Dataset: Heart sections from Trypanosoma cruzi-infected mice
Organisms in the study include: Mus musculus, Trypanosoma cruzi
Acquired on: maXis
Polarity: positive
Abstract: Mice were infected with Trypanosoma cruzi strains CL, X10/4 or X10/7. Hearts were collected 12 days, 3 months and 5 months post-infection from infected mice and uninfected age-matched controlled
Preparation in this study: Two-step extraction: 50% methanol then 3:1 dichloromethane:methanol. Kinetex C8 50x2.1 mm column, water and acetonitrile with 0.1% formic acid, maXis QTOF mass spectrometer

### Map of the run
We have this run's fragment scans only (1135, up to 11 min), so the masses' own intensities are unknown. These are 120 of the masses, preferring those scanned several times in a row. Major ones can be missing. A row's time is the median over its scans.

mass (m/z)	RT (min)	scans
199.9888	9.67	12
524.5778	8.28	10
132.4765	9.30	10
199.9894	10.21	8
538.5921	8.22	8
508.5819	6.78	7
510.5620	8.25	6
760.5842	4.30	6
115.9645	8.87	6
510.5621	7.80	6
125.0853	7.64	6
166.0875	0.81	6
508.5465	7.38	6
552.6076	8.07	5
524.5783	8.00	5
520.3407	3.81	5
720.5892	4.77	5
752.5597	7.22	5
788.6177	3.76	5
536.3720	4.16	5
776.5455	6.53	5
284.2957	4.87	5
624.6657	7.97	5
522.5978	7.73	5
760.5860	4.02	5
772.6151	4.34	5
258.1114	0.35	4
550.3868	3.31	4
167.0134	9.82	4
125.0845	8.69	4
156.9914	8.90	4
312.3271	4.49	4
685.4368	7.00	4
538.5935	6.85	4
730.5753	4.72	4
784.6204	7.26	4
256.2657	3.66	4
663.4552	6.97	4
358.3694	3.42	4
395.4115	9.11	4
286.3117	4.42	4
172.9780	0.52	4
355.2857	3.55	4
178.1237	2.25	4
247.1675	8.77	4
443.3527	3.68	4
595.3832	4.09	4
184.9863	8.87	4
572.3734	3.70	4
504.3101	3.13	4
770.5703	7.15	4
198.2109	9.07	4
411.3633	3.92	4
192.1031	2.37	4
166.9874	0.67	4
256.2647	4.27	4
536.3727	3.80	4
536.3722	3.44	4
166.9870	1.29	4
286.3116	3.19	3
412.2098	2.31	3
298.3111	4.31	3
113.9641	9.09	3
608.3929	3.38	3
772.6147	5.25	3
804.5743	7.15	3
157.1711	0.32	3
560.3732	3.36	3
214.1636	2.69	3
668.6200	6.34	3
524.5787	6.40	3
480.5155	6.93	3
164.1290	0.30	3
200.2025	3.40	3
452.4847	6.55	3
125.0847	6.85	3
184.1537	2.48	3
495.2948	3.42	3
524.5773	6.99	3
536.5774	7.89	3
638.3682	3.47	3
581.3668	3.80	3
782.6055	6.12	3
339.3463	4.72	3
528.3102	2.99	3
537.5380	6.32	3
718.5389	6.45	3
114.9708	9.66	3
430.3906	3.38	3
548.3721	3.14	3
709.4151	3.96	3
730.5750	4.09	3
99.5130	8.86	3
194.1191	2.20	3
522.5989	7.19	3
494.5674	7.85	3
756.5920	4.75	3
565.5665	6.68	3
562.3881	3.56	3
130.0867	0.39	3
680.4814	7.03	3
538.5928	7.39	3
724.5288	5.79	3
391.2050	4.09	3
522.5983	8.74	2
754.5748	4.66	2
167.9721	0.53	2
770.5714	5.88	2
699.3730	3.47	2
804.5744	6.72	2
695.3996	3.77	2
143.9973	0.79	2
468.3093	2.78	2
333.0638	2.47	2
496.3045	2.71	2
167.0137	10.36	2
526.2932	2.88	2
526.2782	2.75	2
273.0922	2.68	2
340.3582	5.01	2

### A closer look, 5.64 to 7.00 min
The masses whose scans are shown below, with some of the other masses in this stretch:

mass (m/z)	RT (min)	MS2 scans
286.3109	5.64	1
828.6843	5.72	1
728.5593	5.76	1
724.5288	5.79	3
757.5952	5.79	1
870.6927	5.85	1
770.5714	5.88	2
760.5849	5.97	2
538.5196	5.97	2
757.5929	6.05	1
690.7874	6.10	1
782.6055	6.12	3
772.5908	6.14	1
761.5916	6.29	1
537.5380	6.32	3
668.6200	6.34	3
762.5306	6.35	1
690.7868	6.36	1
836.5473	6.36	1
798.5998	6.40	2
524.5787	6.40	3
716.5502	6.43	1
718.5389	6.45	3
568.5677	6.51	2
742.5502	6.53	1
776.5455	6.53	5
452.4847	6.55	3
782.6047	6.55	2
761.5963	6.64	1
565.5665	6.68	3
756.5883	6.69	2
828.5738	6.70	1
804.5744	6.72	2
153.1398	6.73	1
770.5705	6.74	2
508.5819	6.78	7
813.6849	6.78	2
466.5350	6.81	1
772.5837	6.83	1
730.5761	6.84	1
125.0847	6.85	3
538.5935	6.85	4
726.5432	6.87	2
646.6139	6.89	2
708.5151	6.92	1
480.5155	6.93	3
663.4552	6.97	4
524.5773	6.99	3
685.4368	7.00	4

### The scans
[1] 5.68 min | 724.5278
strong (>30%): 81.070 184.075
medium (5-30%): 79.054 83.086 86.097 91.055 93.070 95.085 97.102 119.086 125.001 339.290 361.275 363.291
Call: Composition C41H75NO7P+; not identified further. (p = 0.92). Likely class: Glycerophospholipids.
Peak formulas, by exact mass:
  79.054 = C6H7+
  81.070 = C6H9+
  83.086 = C6H11+
  86.097 = C5H12N+
  91.055 = C7H7+
  93.070 = C7H9+
  95.085 = C7H11+
  97.102 = C7H13+
  119.086 = C9H11+
  339.290 = C21H39O3+
  361.275 = C23H37O3+
  363.291 = C23H39O3+

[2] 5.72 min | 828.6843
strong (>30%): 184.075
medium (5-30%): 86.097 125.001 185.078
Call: [M+H]+ of PC O-40:2, C48H94NO7P (rule-based lipid annotation).
Peak formulas, by exact mass:
  86.097 = C5H12N+

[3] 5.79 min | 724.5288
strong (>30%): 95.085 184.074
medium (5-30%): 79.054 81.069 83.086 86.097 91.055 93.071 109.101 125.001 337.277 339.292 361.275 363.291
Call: Ion formula probably C41H75NO7P+. (p = 0.56).
Peak formulas, by exact mass:
  79.054 = C6H7+
  81.069 = C6H9+
  83.086 = C6H11+
  86.097 = C5H12N+
  91.055 = C7H7+
  93.071 = C7H9+
  95.085 = C7H11+
  109.101 = C8H13+
  339.292 = C21H39O3+
  361.275 = C23H37O3+
  363.291 = C23H39O3+

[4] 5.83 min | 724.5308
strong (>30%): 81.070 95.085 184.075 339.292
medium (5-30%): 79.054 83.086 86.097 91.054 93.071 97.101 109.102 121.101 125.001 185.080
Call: Ion formula probably C41H75NO7P+. (p = 0.56).
Peak formulas, by exact mass:
  79.054 = C6H7+
  81.070 = C6H9+
  83.086 = C6H11+
  86.097 = C5H12N+
  91.054 = C7H7+
  93.071 = C7H9+
  95.085 = C7H11+
  97.101 = C7H13+
  109.102 = C8H13+
  121.101 = C9H13+
  339.292 = C21H39O3+

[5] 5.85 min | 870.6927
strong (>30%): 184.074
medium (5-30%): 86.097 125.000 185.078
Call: Fragments are those of a phosphatidylcholine. Mass fits PC 42:2, C50H96NO8P, as [M+H]+.
Peak formulas, by exact mass:
  86.097 = C5H12N+

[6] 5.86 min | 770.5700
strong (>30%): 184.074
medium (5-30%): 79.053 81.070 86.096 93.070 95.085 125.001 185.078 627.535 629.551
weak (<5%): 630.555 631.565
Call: Composition C43H81NO8P+; not identified further. (p = 0.99).
Peak formulas, by exact mass:
  79.053 = C6H7+
  81.070 = C6H9+
  86.096 = C5H12N+
  93.070 = C7H9+
  95.085 = C7H11+
  629.551 = C41H73O4+

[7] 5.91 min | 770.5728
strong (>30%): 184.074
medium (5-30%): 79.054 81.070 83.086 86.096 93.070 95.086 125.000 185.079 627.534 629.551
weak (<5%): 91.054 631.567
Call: Composition C43H81NO8P+; not identified further. (p = 0.99). Likely class: Glycerophospholipids.
Peak formulas, by exact mass:
  79.054 = C6H7+
  81.070 = C6H9+
  83.086 = C6H11+
  86.096 = C5H12N+
  91.054 = C7H7+
  93.070 = C7H9+
  95.086 = C7H11+
  629.551 = C41H73O4+
  631.567 = C41H75O4+

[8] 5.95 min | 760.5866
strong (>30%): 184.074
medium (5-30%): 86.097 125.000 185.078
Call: [M+H]+ of PC 34:1, C42H82NO8P (rule-based lipid annotation).
Peak formulas, by exact mass:
  86.097 = C5H12N+

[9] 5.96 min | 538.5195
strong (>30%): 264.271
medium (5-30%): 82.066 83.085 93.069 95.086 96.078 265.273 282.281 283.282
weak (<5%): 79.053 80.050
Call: ceramide; Cer 18:1;O2/16:0; C34H67NO3; [M+H]+. Double-bond positions are not determined.
Peak formulas, by exact mass:
  79.053 = C6H7+
  80.050 = C5H6N+
  82.066 = C5H8N+
  83.085 = C6H11+
  93.069 = C7H9+
  95.086 = C7H11+
  264.271 = C18H34N+
  282.281 = C18H36NO+

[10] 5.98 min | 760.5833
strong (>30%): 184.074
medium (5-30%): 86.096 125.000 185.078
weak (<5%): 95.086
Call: Lipid: PC 34:1 (C42H82NO8P, [M+H]+).
Peak formulas, by exact mass:
  86.096 = C5H12N+
  95.086 = C7H11+

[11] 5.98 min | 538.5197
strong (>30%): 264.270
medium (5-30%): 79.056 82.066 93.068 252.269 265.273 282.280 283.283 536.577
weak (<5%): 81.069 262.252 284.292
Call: Lipid: Cer 18:1;O2/16:0 (C34H67NO3, [M+H]+).
Peak formulas, by exact mass:
  79.056 = C6H7+
  81.069 = C6H9+
  82.066 = C5H8N+
  93.068 = C7H9+
  252.269 = C17H34N+
  262.252 = C18H32N+
  264.270 = C18H34N+
  282.280 = C18H36NO+
  284.292 = C18H38NO+

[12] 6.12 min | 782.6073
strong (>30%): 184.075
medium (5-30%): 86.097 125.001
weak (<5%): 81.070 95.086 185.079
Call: Ion formula probably C45H85NO7P+. (p = 0.85).
Peak formulas, by exact mass:
  81.070 = C6H9+
  86.097 = C5H12N+
  95.086 = C7H11+

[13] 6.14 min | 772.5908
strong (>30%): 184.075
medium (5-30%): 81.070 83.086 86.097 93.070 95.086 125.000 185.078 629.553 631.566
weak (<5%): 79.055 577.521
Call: Composition C43H83NO8P+; not identified further. (p = 0.99). Likely class: Glycerophospholipids.
Peak formulas, by exact mass:
  79.055 = C6H7+
  81.070 = C6H9+
  83.086 = C6H11+
  86.097 = C5H12N+
  93.070 = C7H9+
  95.086 = C7H11+
  577.521 = C37H69O4+
  629.553 = C41H73O4+
  631.566 = C41H75O4+

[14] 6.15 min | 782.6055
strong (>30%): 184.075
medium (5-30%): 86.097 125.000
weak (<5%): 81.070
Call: Ion formula probably C45H85NO7P+. (p = 0.85).
Peak formulas, by exact mass:
  81.070 = C6H9+
  86.097 = C5H12N+

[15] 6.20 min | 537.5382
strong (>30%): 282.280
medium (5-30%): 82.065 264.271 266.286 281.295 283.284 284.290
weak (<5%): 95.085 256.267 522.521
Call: Likely formula C34H68N2O2 ([M+H]+, ion C34H69N2O2+). (p = 0.94).
Peak formulas, by exact mass:
  82.065 = C5H8N+
  95.085 = C7H11+
  256.267 = C16H34NO+
  264.271 = C18H34N+
  266.286 = C18H36N+
  281.295 = C18H37N2+
  282.280 = C18H36NO+
Candidates for C34H68N2O2 [M+H]+, with the chance of each:
  50% N-[2-(hexadecanoylamino)ethyl]hexadecanamide, CCCCCCCCCCCCCCCC(=O)NCCNC(=O)CCCCCCCCCCCCCCC
  50% something else

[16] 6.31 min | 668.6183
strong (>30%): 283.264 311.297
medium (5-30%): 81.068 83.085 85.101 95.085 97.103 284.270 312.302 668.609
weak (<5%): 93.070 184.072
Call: Ion formula probably C41H82NO5+.
Peak formulas, by exact mass:
  81.068 = C6H9+
  83.085 = C6H11+
  85.101 = C6H13+
  93.070 = C7H9+
  95.085 = C7H11+
  97.103 = C7H13+
  283.264 = C18H35O2+
  311.297 = C20H39O2+

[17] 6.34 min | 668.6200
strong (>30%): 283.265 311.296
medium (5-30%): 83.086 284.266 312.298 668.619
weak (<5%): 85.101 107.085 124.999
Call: Ion formula probably C41H82NO5+.
Peak formulas, by exact mass:
  83.086 = C6H11+
  85.101 = C6H13+
  107.085 = C8H11+
  283.265 = C18H35O2+
  311.296 = C20H39O2+
  668.619 = C41H82NO5+ precursor

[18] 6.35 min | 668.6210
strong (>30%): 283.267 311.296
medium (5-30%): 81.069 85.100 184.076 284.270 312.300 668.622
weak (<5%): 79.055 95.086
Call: Ion formula probably C41H82NO5+.
Peak formulas, by exact mass:
  79.055 = C6H7+
  81.069 = C6H9+
  85.100 = C6H13+
  95.086 = C7H11+
  283.267 = C18H35O2+
  311.296 = C20H39O2+
  668.622 = C41H82NO5+ precursor

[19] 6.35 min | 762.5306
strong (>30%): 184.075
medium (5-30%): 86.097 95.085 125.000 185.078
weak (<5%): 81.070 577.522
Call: Likely formula C40H76NO10P ([M+H]+, ion C40H77NO10P+). (p = 0.97). Likely class: Glycerophospholipids.
Peak formulas, by exact mass:
  81.070 = C6H9+
  86.097 = C5H12N+
  95.085 = C7H11+
  577.522 = C37H69O4+

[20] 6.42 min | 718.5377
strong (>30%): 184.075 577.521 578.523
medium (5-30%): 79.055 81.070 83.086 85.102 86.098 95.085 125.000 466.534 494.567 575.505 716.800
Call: Composition C39H77NO8P+; not identified further. (p = 0.98). Likely class: Glycerophospholipids.
Peak formulas, by exact mass:
  79.055 = C6H7+
  81.070 = C6H9+
  83.086 = C6H11+
  85.102 = C6H13+
  86.098 = C5H12N+
  95.085 = C7H11+
  466.534 = C32H68N+
  494.567 = C34H72N+
  575.505 = C37H67O4+
  577.521 = C37H69O4+

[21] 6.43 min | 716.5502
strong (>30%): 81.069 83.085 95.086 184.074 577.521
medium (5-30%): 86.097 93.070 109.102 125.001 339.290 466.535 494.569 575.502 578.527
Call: Tentatively the lipid PC O-32:2 (C40H78NO7P, [M+H]+). A better scan would help confirm this. (p = 0.59).
Peak formulas, by exact mass:
  81.069 = C6H9+
  83.085 = C6H11+
  86.097 = C5H12N+
  93.070 = C7H9+
  95.086 = C7H11+
  109.102 = C8H13+
  339.290 = C21H39O3+
  466.535 = C32H68N+
  494.569 = C34H72N+
  577.521 = C37H69O4+
  578.527 = C33H73NO4P+

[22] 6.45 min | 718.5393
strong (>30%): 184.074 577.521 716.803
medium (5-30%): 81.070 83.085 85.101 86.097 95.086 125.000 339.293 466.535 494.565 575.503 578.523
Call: Composition C39H77NO8P+; not identified further. (p = 0.98). Likely class: Glycerophospholipids.
Peak formulas, by exact mass:
  81.070 = C6H9+
  83.085 = C6H11+
  85.101 = C6H13+
  86.097 = C5H12N+
  95.086 = C7H11+
  466.535 = C32H68N+
  494.565 = C34H72N+
  575.503 = C37H67O4+
  577.521 = C37H69O4+

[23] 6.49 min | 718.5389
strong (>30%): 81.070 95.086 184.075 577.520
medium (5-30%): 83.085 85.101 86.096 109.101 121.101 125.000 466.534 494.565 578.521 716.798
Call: Composition C39H77NO8P+; not identified further. (p = 0.98). Likely class: Glycerophospholipids.
Peak formulas, by exact mass:
  81.070 = C6H9+
  83.085 = C6H11+
  85.101 = C6H13+
  86.096 = C5H12N+
  95.086 = C7H11+
  109.101 = C8H13+
  121.101 = C9H13+
  466.534 = C32H68N+
  494.565 = C34H72N+
  577.520 = C37H69O4+

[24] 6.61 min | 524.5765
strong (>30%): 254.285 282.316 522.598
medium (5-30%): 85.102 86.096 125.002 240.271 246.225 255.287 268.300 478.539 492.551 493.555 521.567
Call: Composition C35H74NO+; not identified further. (p = 0.95).
Peak formulas, by exact mass:
  85.102 = C6H13+
  86.096 = C5H12N+
  240.271 = C16H34N+
  254.285 = C17H36N+
  268.300 = C18H38N+
  282.316 = C19H40N+
  478.539 = C33H68N+ (loss of C2H6O)
  492.551 = C34H70N+ (loss of CH4O)

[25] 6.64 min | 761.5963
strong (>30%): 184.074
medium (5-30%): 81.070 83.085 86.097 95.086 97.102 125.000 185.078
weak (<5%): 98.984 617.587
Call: Small ions: 97.102 C7H13+, 86.097 C5H12N+, 83.085 C6H11+.

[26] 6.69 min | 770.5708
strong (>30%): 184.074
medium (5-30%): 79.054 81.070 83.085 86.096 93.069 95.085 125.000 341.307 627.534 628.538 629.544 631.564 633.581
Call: Composition C43H81NO8P+; not identified further. (p = 0.97). Likely class: Glycerophospholipids.
Peak formulas, by exact mass:
  79.054 = C6H7+
  81.070 = C6H9+
  83.085 = C6H11+
  86.096 = C5H12N+
  93.069 = C7H9+
  95.085 = C7H11+
  341.307 = C21H41O3+

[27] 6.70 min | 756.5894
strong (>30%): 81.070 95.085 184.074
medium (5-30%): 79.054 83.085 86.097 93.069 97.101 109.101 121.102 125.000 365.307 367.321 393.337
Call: Precursor ion composition C43H83NO7P+; no structure assigned.
Peak formulas, by exact mass:
  79.054 = C6H7+
  81.070 = C6H9+
  83.085 = C6H11+
  86.097 = C5H12N+
  93.069 = C7H9+
  95.085 = C7H11+
  97.101 = C7H13+
  109.101 = C8H13+
  121.102 = C9H13+
  365.307 = C23H41O3+
  367.321 = C23H43O3+
  393.337 = C25H45O3+

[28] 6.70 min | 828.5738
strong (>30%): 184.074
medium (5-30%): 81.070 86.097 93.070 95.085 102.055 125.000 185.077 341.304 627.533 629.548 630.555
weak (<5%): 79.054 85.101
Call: Composition C43H84NNaO10P+; not identified further. Another ion of the same compound would help confirm this. (p = 0.90).
Peak formulas, by exact mass:
  79.054 = C6H7+
  81.070 = C6H9+
  85.101 = C6H13+
  86.097 = C5H12N+
  93.070 = C7H9+
  95.085 = C7H11+
  102.055 = C4H8NO2+
  341.304 = C21H41O3+

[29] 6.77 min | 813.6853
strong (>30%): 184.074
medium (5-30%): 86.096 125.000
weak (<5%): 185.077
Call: Level 3: SM 42:2;O2 | C47H93N2O6P | [M+H]+.
Peak formulas, by exact mass:
  86.096 = C5H12N+

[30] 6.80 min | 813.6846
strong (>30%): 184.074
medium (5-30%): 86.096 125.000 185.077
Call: SM 42:2;O2, C47H93N2O6P, [M+H]+; sphingomyelin by its class-specific fragments.
Peak formulas, by exact mass:
  86.096 = C5H12N+

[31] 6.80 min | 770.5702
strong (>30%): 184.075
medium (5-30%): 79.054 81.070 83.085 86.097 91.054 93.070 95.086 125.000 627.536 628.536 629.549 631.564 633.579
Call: Composition C43H81NO8P+; not identified further. (p = 0.94). Likely class: Glycerophospholipids.
Peak formulas, by exact mass:
  79.054 = C6H7+
  81.070 = C6H9+
  83.085 = C6H11+
  86.097 = C5H12N+
  91.054 = C7H7+
  93.070 = C7H9+
  95.086 = C7H11+
  627.536 = C41H71O4+
  629.549 = C41H73O4+

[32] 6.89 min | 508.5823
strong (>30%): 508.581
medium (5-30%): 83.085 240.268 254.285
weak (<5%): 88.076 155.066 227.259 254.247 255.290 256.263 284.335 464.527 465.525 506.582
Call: Candidate ion formulas, none certain: C35H74N+, score 0.39. Small ions: 88.076 C4H10NO+, 83.085 C6H11+.

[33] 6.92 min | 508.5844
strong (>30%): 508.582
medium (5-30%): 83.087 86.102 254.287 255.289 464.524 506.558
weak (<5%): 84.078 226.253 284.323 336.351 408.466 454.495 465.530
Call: Small ions: 83.087 C6H11+.

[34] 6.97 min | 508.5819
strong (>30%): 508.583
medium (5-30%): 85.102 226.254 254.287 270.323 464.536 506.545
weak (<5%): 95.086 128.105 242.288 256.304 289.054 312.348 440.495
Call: Small ions: 85.102 C6H13+.

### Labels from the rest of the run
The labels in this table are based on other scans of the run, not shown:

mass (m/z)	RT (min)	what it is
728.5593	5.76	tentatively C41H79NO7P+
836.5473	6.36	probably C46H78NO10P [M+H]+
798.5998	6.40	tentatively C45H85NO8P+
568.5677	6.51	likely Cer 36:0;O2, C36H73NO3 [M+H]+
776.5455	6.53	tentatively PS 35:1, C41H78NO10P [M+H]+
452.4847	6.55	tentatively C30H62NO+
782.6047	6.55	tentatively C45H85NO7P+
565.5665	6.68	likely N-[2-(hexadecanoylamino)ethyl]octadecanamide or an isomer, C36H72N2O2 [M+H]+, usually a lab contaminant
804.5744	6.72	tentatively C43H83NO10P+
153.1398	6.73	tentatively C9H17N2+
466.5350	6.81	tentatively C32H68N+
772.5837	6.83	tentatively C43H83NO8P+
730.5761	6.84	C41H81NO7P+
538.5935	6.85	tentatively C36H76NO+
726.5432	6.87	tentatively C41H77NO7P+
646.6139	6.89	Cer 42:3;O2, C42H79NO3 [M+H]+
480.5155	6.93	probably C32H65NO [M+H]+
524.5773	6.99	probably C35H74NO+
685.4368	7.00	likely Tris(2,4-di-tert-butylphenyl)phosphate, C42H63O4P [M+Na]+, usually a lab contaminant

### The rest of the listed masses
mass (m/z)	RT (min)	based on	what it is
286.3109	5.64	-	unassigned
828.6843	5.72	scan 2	PC O-40:2, C48H94NO7P [M+H]+
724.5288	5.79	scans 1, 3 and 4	C41H75NO7P+
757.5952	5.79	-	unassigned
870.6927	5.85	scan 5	PC 42:2, C50H96NO8P [M+H]+
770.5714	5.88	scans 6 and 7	C43H81NO8P+
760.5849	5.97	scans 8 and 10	PC 34:1, C42H82NO8P [M+H]+
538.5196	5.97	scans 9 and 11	Cer 18:1;O2/16:0, C34H67NO3 [M+H]+
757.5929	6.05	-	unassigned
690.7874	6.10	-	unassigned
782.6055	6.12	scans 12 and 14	tentatively C45H85NO7P+
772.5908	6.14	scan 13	C43H83NO8P+
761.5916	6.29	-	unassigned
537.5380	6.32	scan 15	probably C34H68N2O2 [M+H]+
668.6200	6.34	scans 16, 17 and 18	tentatively C41H82NO5+
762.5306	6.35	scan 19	probably C40H76NO10P [M+H]+
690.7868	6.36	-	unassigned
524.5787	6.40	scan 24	C35H74NO+
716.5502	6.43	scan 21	tentatively PC O-32:2, C40H78NO7P [M+H]+
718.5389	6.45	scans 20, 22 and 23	C39H77NO8P+
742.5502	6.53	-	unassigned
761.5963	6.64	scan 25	unassigned
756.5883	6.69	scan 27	C43H83NO7P+
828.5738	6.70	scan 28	probably C43H84NNaO10P+
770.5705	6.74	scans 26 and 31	C43H81NO8P+
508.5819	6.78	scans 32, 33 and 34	unassigned
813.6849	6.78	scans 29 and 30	SM 42:2;O2, C47H93N2O6P [M+H]+
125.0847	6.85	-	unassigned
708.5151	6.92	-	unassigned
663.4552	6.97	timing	probably [M+H]+ of the molecule that gives 685.4368 (likely Tris(2,4-di-tert-butylphenyl)phosphate), usually a lab contaminant

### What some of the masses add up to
- At 7.00 min, 2 masses probably come from one molecule, likely Tris(2,4-di-tert-butylphenyl)phosphate (C42H63O4P), usually a lab contaminant: 685.4368 [M+Na]+ and 663.4552 [M+H]+.